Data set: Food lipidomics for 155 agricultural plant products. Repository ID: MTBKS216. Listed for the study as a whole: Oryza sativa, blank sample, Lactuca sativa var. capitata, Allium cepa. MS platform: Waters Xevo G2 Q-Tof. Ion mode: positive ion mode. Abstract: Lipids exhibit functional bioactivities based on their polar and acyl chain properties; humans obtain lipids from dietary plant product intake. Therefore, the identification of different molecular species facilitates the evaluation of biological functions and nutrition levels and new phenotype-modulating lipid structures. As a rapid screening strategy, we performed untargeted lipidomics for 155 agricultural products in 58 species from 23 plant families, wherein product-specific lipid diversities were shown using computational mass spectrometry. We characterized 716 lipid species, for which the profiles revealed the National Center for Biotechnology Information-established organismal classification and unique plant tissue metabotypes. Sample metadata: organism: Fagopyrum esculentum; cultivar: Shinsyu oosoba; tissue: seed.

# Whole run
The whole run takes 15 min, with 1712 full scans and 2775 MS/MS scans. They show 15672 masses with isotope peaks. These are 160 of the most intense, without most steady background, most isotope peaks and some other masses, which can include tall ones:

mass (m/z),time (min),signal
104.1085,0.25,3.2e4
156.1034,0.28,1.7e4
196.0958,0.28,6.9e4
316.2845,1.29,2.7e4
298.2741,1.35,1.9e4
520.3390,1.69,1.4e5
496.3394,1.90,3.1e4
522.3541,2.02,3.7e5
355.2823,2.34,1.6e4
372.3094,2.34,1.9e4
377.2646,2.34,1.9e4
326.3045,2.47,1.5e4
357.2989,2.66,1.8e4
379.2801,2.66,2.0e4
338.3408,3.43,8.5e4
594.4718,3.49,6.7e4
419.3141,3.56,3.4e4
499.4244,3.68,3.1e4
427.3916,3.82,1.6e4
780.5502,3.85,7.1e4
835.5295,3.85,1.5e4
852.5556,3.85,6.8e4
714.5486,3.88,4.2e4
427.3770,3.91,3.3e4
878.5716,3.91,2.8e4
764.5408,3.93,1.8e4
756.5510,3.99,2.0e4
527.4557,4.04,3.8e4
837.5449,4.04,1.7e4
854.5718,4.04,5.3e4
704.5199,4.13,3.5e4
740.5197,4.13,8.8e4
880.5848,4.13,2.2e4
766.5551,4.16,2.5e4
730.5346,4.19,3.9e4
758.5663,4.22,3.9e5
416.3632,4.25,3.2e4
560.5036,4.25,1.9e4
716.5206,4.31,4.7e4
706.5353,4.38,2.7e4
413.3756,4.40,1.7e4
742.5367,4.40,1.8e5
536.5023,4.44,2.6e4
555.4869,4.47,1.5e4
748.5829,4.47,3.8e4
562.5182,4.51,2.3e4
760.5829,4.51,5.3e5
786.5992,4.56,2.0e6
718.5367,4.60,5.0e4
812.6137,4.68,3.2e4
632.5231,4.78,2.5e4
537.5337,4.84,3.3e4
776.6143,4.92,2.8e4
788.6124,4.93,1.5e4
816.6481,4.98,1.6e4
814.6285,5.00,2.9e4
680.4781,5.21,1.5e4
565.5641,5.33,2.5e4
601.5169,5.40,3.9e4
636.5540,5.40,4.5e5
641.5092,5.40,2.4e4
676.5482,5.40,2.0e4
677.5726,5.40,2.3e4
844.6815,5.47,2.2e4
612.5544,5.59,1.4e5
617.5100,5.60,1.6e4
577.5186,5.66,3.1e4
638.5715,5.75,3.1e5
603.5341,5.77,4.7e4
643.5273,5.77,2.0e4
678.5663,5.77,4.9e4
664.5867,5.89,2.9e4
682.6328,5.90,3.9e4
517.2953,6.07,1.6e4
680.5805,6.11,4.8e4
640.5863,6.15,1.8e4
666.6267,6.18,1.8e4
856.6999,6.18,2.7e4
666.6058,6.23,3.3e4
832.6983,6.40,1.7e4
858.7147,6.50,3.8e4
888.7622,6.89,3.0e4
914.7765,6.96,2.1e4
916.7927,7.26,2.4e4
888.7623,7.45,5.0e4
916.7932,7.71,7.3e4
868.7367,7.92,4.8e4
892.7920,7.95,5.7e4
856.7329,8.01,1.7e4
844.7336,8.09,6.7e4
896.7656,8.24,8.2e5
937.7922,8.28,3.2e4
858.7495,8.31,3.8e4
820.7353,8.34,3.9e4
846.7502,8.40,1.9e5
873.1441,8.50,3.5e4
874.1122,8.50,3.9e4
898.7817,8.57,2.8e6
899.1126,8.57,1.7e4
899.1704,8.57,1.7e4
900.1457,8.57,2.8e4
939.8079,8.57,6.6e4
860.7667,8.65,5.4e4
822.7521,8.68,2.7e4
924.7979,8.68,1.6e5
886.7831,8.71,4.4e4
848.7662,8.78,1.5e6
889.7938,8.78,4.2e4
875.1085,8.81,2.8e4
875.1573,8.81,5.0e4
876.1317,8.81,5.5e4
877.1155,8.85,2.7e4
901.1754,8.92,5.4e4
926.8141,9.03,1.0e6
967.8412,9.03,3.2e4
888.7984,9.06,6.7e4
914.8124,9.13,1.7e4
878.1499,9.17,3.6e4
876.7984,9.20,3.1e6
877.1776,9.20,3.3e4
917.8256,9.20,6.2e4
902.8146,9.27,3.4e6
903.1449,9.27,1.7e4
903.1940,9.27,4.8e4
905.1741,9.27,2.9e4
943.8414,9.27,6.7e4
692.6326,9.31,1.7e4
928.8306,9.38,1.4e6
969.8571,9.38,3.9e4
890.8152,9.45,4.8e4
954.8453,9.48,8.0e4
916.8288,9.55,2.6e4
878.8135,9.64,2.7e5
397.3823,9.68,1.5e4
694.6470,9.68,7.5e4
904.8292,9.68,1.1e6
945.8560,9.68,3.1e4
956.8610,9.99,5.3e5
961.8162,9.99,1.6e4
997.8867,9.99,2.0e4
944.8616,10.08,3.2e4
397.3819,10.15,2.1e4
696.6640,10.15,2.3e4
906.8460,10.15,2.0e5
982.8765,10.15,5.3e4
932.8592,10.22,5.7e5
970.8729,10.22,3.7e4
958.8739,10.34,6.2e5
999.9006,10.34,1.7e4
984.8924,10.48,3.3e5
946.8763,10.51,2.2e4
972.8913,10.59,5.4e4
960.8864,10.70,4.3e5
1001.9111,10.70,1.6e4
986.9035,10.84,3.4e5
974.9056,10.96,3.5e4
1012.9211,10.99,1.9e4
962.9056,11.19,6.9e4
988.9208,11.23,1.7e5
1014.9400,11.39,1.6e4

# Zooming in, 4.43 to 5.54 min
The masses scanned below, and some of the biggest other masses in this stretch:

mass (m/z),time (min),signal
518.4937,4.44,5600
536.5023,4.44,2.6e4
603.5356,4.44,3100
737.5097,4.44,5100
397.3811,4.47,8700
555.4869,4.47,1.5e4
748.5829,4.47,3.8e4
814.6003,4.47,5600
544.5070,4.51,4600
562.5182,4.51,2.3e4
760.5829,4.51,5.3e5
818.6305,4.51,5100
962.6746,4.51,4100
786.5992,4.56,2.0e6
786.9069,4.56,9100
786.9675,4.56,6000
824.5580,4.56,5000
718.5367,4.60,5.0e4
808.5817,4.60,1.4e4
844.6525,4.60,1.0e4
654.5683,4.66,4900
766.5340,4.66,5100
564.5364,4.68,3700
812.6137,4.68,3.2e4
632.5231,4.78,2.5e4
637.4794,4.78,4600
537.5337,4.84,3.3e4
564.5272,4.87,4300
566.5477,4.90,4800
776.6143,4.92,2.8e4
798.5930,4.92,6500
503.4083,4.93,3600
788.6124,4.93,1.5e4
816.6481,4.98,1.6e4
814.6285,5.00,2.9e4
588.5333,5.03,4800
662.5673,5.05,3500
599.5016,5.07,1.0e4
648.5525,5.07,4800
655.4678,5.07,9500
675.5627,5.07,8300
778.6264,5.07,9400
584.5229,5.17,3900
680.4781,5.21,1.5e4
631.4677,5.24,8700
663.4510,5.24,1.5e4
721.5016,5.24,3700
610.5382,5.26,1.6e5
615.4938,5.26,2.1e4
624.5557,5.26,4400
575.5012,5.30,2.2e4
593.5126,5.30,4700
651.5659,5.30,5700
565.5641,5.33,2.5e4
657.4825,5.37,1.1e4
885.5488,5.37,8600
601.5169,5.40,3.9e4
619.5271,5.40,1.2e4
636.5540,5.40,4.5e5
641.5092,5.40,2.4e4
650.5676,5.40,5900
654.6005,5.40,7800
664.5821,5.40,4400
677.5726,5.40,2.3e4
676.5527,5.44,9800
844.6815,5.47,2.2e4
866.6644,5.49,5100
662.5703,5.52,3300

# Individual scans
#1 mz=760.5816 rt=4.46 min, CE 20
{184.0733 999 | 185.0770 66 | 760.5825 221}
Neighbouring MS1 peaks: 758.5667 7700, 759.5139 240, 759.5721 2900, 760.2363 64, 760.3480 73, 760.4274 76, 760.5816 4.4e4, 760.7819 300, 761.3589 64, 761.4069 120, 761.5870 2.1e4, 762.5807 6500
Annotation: Likely formula C42H82NO8P ([M+H]+, ion C42H83NO8P+). (p = 0.96).
Peaks: 184.0733: C5H15NO4P+; 760.5825: precursor

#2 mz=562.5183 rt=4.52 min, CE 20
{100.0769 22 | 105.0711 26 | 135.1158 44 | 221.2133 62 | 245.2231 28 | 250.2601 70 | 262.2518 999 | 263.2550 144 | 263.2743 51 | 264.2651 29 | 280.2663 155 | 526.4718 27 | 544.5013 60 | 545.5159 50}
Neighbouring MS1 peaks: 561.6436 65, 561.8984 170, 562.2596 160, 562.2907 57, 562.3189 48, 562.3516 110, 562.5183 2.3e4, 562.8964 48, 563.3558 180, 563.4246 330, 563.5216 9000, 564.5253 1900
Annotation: Likely formula C36H67NO3 ([M+H]+, ion C36H68NO3+). This scan alone may not settle the call. (p = 0.85).
Peaks: 262.2518: C18H32N+; 263.2743: C19H35+

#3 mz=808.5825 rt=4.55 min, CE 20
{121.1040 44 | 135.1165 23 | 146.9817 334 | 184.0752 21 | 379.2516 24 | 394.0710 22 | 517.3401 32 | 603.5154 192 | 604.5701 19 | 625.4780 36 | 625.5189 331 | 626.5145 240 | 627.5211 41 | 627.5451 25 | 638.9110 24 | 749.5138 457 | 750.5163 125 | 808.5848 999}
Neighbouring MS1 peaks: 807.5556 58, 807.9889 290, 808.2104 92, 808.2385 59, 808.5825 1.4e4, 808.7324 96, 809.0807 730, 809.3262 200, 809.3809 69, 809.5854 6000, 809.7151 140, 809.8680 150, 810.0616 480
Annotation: Composition C44H84NNaO8P+; not identified further. (p = 0.95).
Peaks: 135.1165: C10H15+; 146.9817: C2H5NaO4P+; 184.0752: C12H10NO+; 517.3401: C29H51NaO4P+; 603.5154: C42H67O2+; 749.5138: C41H75NaO8P+ loss of C3H9N; 808.5848: precursor

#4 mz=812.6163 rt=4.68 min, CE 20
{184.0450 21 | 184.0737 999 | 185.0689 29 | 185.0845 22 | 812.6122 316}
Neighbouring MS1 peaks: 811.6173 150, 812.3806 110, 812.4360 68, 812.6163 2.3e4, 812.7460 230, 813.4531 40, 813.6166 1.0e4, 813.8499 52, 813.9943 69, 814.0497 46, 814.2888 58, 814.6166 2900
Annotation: phosphatidylcholine; PC 38:3; C46H86NO8P; [M+H]+.
Peaks: 184.0737: C5H15NO4P+; 812.6122: precursor

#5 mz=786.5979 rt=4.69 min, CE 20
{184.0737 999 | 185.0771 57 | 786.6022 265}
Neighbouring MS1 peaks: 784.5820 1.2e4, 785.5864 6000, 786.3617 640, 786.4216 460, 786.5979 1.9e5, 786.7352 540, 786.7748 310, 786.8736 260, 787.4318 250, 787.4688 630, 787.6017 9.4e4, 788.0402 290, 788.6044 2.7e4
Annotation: Elutes with scan 3, and the two masses fit one molecule, C44H84NO8P, as [M+Na]+ there and [M+H]+ here. Level 3: PC 36:2 | C44H84NO8P | [M+H]+.
Peaks: 184.0737: C5H15NO4P+; 786.6022: precursor

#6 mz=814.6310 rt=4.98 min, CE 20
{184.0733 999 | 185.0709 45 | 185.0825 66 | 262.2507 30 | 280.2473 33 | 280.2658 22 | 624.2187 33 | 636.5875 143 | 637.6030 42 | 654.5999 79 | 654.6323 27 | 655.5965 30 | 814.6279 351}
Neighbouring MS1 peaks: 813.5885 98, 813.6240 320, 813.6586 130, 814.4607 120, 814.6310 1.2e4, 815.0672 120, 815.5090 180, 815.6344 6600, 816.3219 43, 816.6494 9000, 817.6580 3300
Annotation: PC 38:2, C46H88NO8P, [M+H]+; phosphatidylcholine by its class-specific fragments.
Peaks: 184.0733: C5H15NO4P+; 654.5999: C40H80NO5+ loss of C6H9O3P; 814.6279: precursor

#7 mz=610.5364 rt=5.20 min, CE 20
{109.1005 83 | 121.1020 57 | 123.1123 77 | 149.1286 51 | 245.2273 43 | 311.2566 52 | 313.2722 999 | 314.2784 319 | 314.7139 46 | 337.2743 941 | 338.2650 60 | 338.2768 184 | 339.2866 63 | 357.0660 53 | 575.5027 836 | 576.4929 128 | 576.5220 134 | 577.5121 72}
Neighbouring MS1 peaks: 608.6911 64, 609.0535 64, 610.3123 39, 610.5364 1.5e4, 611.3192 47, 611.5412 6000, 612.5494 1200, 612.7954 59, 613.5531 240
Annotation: Level 3: DG 16:0_18:2 | C37H68O5 | [M+NH4]+. Chain lengths come from the fragments; sn-positions and double-bond positions are open.
Peaks: 109.1005: C8H13+; 121.1020: C9H13+; 245.2273: C18H29+; 311.2566: C19H35O3+; 313.2722: C19H37O3+; 337.2743: C21H37O3+; 575.5027: C37H67O4+ loss of H2O + NH3

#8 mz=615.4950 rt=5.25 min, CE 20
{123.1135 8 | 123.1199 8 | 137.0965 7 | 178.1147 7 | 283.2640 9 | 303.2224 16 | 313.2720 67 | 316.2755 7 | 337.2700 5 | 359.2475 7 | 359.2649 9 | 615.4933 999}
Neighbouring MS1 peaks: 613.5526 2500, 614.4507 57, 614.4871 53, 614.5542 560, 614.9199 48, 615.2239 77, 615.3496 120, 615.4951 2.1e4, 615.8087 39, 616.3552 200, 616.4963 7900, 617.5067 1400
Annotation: Appears at about the same time as scan 7, and the two masses fit one molecule, C37H68O5, as [M+NH4]+ there and [M+Na]+ here. The ion is then C37H68NaO5+.
Peaks: 137.0965: C9H13O+; 283.2640: C18H35O2+; 313.2720: C19H37O3+; 337.2700: C19H38NaO3+; 615.4933: precursor

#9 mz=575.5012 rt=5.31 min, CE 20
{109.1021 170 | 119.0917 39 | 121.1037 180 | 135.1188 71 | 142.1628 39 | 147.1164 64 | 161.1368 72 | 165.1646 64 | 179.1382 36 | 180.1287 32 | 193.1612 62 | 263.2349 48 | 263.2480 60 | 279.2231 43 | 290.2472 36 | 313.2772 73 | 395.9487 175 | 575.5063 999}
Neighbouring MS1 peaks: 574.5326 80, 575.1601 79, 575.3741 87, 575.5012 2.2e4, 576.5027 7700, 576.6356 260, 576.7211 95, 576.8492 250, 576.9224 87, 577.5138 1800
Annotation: Appears at about the same time as scan 7, which has this ion among its fragments, so it may be a piece broken off in the ion source. Going by this scan only: Tentative composition C37H67O4+.

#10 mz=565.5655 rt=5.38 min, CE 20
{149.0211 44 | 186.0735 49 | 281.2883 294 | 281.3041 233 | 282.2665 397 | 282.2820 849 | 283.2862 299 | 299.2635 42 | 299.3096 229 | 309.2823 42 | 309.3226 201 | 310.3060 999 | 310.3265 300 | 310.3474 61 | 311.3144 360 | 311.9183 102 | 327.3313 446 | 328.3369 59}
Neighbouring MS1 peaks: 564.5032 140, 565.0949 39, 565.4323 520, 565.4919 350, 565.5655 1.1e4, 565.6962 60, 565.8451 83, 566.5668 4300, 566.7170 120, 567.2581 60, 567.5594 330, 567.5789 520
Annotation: Composition C36H73N2O2+; not identified further. This scan alone may not settle the call. Much of the strong signal is not assigned to this ion.

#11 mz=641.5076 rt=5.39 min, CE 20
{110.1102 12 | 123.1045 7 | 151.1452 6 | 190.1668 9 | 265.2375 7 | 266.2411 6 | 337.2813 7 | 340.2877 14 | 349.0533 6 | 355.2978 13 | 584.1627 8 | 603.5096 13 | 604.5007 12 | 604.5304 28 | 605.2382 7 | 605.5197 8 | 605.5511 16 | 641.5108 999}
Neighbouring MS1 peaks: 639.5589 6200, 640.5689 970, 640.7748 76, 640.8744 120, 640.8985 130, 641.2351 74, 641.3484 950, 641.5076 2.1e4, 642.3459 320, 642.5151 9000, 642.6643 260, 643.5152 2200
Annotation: Composition C39H70NaO5+; not identified further. Another ion of the same compound would help confirm this.

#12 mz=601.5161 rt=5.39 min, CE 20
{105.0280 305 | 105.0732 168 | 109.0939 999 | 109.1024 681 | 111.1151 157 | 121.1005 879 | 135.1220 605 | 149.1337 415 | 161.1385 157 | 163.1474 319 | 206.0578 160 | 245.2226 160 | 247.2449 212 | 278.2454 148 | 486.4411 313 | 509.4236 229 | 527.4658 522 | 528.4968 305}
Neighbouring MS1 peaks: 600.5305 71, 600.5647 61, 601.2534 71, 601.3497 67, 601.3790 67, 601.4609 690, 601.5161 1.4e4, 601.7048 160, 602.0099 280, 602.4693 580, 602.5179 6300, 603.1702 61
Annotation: By mass alone: 163.1474 C12H19+, 121.1005 C9H13+.

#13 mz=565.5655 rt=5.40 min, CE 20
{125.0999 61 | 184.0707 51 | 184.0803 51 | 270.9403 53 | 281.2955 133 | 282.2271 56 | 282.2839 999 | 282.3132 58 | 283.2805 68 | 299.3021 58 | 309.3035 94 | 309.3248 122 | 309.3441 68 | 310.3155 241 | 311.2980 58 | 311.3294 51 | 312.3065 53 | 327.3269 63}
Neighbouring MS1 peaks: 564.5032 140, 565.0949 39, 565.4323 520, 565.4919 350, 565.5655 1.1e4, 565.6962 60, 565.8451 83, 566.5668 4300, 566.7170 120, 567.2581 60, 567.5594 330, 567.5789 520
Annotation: Composition C36H73N2O2+; not identified further. This scan alone may not settle the call. Much of the strong signal is not assigned to this ion.

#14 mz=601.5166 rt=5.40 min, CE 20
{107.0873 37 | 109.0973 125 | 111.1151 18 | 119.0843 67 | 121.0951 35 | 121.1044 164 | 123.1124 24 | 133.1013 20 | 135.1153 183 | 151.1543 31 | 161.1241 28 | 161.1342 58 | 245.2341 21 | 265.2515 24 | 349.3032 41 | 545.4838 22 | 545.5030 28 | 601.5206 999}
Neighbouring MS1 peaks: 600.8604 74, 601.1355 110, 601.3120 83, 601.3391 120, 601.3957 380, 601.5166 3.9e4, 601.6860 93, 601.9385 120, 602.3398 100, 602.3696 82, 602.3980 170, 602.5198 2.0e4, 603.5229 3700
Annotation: Tentative composition C39H69O4+. This scan alone may not settle the call.

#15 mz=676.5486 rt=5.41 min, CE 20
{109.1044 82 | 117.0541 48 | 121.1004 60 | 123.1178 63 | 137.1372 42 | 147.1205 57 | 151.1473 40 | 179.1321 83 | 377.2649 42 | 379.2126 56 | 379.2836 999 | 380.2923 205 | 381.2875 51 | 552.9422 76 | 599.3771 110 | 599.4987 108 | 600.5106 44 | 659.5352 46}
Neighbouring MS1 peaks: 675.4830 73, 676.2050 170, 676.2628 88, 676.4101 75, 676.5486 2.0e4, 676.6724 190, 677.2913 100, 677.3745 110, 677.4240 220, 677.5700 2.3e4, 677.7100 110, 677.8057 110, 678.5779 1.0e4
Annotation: Tentative composition C41H74NO6+.
Peaks: 117.0541: C5H9O3+; 121.1004: C9H13+; 123.1178: C9H15+; 151.1473: C11H19+; 379.2126: C21H31O6+; 379.2836: C23H39O4+; 380.2923: C23H40O4+•

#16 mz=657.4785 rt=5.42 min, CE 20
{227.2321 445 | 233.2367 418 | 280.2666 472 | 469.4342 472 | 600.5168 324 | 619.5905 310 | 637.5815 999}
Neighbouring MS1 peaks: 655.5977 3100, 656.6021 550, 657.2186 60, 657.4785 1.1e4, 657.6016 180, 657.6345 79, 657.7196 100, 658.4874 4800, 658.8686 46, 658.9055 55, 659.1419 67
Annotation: Appears at about the same time as scan 11, and together they fit one molecule, C39H70O5, as [M+Na]+ there and [M+K]+ here. The ion is then C39H70KO5+.

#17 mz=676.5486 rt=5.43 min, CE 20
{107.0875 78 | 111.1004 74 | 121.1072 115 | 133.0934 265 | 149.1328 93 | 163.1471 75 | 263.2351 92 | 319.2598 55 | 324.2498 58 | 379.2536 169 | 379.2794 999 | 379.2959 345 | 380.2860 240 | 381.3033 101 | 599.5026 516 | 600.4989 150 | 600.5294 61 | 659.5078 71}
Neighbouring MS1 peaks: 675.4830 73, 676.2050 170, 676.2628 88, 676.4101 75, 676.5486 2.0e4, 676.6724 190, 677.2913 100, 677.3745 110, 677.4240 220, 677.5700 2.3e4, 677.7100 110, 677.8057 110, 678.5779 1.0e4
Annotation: Tentative composition C41H74NO6+. This scan alone may not settle the call. Much of the strong signal is not assigned to this ion.

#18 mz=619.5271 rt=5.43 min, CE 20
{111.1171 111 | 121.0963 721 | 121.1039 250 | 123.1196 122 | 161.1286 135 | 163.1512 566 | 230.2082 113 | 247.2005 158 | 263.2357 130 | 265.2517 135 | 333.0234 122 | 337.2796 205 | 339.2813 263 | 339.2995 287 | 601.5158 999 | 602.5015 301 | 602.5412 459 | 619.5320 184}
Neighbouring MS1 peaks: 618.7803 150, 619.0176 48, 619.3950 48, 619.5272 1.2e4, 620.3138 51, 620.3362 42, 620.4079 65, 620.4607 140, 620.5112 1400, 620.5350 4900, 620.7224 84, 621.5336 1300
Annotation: Elutes with scan 11, and the two masses fit one molecule, C39H70O5, as [M+Na]+ there and [M+H]+ here. The ion is then C39H71O5+.

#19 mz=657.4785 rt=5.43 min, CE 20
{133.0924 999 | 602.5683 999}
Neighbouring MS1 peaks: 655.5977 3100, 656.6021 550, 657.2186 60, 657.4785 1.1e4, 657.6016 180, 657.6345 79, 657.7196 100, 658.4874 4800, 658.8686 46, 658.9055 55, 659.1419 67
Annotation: Appears at about the same time as scan 11, and together they fit one molecule, C39H70O5, as [M+Na]+ there and [M+K]+ here. That would make the ion C39H70KO5+.

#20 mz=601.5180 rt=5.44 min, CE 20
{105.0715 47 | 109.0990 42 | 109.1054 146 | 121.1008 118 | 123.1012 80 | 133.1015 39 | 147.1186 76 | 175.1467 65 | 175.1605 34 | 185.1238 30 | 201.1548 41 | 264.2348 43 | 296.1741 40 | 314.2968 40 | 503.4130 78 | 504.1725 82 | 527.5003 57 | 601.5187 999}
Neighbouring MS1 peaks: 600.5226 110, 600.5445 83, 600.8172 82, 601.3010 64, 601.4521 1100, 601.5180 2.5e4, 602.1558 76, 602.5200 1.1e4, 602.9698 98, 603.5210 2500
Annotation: Tentative composition C39H69O4+.

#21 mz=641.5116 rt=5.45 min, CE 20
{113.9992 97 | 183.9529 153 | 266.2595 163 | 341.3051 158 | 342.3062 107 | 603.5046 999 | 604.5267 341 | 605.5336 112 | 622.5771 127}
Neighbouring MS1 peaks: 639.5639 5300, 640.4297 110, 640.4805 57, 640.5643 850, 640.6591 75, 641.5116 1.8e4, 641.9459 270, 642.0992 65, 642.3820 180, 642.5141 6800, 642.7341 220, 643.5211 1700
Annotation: Composition C39H70NaO5+; not identified further. Another ion of the same compound would help confirm this.

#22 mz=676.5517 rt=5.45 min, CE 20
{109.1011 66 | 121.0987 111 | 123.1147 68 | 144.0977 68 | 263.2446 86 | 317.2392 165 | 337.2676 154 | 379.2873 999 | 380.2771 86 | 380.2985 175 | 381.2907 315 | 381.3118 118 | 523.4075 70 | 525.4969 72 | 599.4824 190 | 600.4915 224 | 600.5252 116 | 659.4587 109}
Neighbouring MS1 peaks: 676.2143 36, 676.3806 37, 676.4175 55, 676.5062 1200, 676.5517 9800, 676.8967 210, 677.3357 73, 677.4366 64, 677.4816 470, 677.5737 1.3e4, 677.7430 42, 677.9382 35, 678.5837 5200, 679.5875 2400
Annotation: Tentative composition C41H74NO6+. This scan alone may not settle the call.

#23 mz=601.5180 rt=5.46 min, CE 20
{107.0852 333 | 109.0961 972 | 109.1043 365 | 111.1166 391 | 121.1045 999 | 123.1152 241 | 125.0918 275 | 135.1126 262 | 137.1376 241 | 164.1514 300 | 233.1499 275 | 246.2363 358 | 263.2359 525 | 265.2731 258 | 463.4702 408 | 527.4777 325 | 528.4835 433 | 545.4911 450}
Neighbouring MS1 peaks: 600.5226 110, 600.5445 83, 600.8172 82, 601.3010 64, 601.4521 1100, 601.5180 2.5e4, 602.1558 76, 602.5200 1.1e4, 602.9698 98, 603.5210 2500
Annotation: By mass alone: 135.1126 C5H15N2O2+, 111.1166 C8H15+, 107.0852 C8H11+.

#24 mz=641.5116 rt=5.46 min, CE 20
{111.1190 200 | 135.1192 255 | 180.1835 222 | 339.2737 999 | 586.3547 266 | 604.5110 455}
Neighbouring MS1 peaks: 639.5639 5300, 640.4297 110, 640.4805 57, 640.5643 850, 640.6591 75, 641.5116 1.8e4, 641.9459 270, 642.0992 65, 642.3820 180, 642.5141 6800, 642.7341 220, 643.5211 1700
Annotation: Composition C39H70NaO5+; not identified further. Another ion of the same compound would help confirm this.

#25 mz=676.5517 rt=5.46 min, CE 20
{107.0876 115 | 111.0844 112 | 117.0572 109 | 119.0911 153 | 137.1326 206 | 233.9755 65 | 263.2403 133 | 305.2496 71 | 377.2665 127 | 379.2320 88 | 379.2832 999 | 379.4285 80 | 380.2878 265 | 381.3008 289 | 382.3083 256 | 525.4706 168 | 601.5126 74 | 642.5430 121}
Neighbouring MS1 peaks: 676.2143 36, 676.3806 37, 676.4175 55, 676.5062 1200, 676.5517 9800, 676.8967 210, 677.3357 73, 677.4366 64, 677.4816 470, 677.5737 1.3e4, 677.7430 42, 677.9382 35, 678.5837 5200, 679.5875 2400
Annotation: Likely formula C41H70O6 ([M+NH4]+, ion C41H74NO6+). This scan alone may not settle the call. (p = 0.74).
Peaks: 137.1326: C10H17+; 377.2665: C23H37O4+; 379.2832: C23H39O4+; 379.4285: C27H55+; 381.3008: C23H41O4+

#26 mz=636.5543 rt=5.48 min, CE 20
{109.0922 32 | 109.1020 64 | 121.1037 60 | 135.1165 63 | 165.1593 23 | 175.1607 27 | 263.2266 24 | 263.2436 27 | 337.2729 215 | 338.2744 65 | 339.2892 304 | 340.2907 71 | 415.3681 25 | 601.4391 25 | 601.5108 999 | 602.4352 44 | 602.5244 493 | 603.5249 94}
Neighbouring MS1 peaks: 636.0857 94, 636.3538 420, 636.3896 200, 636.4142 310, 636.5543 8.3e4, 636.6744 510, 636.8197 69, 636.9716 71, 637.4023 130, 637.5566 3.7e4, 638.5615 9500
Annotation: Appears at about the same time as scan 11, and the two masses fit one molecule, C39H70O5, as [M+Na]+ there and [M+NH4]+ here. That would make the ion C39H74NO5+.
Peaks: 109.1020: C8H13+; 135.1165: C10H15+; 337.2729: C21H37O3+; 339.2892: C21H39O3+; 602.5244: C39H70O4+•

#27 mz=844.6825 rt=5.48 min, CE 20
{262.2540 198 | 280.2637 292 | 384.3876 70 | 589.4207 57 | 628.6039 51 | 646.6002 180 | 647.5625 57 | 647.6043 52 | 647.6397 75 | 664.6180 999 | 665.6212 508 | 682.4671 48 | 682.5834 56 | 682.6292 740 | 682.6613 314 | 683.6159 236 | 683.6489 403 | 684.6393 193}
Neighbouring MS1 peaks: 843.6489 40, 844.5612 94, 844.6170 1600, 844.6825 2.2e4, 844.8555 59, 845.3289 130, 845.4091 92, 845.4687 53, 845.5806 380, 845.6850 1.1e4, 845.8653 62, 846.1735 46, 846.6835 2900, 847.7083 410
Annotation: A weak lead: HexCer 42:1;O4, C48H93NO10, [M+H]+. (p = 0.50).
Peaks: 262.2540: C18H32N+; 280.2637: C18H34NO+; 646.6002: C38H80NO6+ loss of C10H14O4; 664.6180: C46H80O2+•; 665.6212: C46H81O2+; 682.6292: C46H82O3+•; 682.6613: C47H86O2+•; 683.6159: C42H83O6+ loss of C6H11NO4; 684.6393: C46H84O3+•

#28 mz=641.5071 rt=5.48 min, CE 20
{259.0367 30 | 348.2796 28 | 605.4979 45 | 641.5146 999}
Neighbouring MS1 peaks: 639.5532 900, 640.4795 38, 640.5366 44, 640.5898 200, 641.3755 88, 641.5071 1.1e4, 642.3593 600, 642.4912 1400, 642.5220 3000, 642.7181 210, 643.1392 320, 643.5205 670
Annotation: Composition C39H70NaO5+; not identified further. Another ion of the same compound would help confirm this.

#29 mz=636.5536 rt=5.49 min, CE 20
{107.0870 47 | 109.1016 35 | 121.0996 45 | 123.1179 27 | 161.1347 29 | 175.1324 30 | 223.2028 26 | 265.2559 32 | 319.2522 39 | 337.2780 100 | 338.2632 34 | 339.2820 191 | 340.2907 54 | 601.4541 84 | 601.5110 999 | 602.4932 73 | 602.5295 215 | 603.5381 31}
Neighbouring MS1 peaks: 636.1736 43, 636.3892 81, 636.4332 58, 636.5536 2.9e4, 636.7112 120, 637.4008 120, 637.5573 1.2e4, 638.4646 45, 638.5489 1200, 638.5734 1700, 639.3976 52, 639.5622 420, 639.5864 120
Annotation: Comes out with scan 11, and the two masses fit one molecule, C39H70O5, as [M+Na]+ there and [M+NH4]+ here. So this ion is probably C39H74NO5+.

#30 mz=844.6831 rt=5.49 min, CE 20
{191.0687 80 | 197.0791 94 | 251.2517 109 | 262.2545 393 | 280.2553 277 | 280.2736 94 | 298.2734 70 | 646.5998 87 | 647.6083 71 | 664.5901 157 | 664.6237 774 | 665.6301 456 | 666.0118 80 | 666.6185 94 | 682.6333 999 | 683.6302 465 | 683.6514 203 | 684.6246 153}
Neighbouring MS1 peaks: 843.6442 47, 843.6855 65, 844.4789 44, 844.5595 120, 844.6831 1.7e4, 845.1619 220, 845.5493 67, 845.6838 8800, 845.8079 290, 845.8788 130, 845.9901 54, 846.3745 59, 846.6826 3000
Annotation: Likely formula C48H93NO10 ([M+H]+, ion C48H94NO10+). (p = 0.80). Class: Sphingolipids.
Peaks: 262.2545: C18H32N+; 298.2734: C18H36NO2+; 646.5998: C38H80NO6+ loss of C10H14O4; 664.5901: C41H78NO5+ loss of C7H16O5; 664.6237: C42H82NO4+ loss of C6H12O6; 666.6185: C45H80NO2+; 682.6333: C42H84NO5+ loss of C6H10O5; 683.6302: C46H83O3+; 683.6514: C43H87O5+ loss of C5H7NO5

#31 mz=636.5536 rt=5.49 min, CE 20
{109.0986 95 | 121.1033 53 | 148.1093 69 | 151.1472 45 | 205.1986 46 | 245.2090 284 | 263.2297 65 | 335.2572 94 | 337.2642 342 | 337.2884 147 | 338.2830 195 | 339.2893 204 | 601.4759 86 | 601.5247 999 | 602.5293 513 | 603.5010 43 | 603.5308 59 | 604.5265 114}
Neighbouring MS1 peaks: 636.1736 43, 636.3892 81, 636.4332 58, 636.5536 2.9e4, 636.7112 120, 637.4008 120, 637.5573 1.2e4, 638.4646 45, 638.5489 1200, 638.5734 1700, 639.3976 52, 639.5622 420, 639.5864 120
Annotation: Elutes with scan 11, and together they fit one molecule, C39H70O5, as [M+Na]+ there and [M+NH4]+ here. That would make the ion C39H74NO5+.

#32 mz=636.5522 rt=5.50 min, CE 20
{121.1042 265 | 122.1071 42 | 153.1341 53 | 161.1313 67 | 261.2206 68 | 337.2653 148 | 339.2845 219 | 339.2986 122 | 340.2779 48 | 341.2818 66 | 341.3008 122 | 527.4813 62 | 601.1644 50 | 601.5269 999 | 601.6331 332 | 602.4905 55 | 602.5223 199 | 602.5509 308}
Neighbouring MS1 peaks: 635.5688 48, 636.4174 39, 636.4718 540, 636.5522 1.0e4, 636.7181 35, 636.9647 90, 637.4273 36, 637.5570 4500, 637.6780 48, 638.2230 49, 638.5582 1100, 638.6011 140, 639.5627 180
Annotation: Comes out with scan 11, and together they fit one molecule, C39H70O5, as [M+Na]+ there and [M+NH4]+ here. So this ion is probably C39H74NO5+.

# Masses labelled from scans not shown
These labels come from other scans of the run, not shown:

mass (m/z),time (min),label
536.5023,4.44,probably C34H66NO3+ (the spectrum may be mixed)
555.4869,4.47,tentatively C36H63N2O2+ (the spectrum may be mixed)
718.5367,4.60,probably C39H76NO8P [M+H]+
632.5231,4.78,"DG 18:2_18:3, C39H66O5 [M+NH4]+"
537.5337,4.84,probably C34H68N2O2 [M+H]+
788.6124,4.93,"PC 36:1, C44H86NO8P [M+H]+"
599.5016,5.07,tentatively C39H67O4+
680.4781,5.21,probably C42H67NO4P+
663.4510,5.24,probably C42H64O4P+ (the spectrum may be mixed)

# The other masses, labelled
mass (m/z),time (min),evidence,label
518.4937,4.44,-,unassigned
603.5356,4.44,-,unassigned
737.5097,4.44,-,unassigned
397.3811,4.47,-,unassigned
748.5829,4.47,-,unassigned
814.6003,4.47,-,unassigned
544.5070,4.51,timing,probably [M+H-H2O]+ of the molecule that gives 562.5182 (C36H67NO3)
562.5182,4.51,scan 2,probably C36H67NO3 [M+H]+
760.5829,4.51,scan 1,probably C42H82NO8P [M+H]+
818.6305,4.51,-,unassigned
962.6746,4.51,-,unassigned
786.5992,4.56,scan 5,"PC 36:2, C44H84NO8P [M+H]+"
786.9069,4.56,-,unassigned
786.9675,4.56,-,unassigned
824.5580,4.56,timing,probably [M+K]+ of the molecule that gives 786.5992 (PC 36:2)
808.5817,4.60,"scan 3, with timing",probably [M+Na]+ of the molecule that gives 786.5992 (PC 36:2)
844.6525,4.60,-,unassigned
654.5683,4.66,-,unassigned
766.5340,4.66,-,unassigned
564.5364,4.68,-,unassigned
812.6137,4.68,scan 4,"PC 38:3, C46H86NO8P [M+H]+"
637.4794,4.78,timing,probably [M+Na]+ of the molecule that gives 632.5231 (DG 18:2_18:3)
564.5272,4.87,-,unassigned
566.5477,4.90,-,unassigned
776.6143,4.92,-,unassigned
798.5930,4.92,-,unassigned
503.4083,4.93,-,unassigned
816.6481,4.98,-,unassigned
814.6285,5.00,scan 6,"PC 38:2, C46H88NO8P [M+H]+"
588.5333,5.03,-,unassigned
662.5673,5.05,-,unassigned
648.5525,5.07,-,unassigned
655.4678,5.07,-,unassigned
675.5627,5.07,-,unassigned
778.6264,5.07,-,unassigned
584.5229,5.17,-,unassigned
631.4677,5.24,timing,probably [M+K]+ of the molecule that gives 610.5382 (DG 16:0_18:2)
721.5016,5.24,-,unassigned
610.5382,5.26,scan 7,"DG 16:0_18:2, C37H68O5 [M+NH4]+"
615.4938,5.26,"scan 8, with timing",probably [M+Na]+ of the molecule that gives 610.5382 (DG 16:0_18:2)
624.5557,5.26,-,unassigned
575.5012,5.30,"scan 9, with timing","C37H67O4+, probably an in-source fragment of the molecule that gives 610.5382 (DG 16:0_18:2)"
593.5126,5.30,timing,probably [M+H]+ of the molecule that gives 610.5382 (DG 16:0_18:2)
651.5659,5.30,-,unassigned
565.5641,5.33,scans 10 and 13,probably C36H73N2O2+ (the spectrum may be mixed)
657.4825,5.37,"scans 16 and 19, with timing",probably [M+K]+ of the molecule that gives 636.5540 (tentatively C39H70O5)
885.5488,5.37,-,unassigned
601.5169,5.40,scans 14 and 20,tentatively C39H69O4+
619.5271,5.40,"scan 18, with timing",probably [M+H]+ of the molecule that gives 636.5540 (tentatively C39H70O5)
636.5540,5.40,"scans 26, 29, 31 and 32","tentatively C39H74NO5+, which with 619.5271, 641.5092 and 657.4825 fits [M+NH4]+ of C39H70O5"
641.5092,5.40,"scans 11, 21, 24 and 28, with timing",probably [M+Na]+ of the molecule that gives 636.5540 (tentatively C39H70O5)
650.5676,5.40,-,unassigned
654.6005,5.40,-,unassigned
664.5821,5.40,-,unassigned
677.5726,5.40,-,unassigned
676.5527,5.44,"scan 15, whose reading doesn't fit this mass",unassigned
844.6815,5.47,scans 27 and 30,"tentatively HexCer 42:1;O4, C48H93NO10 [M+H]+"
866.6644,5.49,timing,probably [M+Na]+ of the molecule that gives 844.6815 (tentatively HexCer 42:1;O4)
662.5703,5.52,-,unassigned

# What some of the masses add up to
- At 4.51 min, 2 masses probably come from one molecule, C36H67NO3: 562.5182 [M+H]+ and 544.5070 [M+H-H2O]+.
- At 4.56 min, 3 masses probably come from one molecule, PC 36:2 (C44H84NO8P): 786.5992 [M+H]+, 808.5817 [M+Na]+ and 824.5580 [M+K]+.
- At 4.78 min, 2 masses probably come from one molecule, DG 18:2_18:3 (C39H66O5): 632.5231 [M+NH4]+ and 637.4794 [M+Na]+.
- At 5.26 min, 5 masses probably come from one molecule, DG 16:0_18:2 (C37H68O5): 610.5382 [M+NH4]+, 593.5126 [M+H]+, 615.4938 [M+Na]+, 631.4677 [M+K]+ and 575.5012 fragment.
- At 5.40 min, 4 masses probably come from one molecule, C39H70O5: 636.5540 [M+NH4]+, 619.5271 [M+H]+, 641.5092 [M+Na]+ and 657.4825 [M+K]+.
- At 5.47 min, 2 masses probably come from one molecule, tentatively HexCer 42:1;O4 (C48H93NO10): 844.6815 [M+H]+ and 866.6644 [M+Na]+.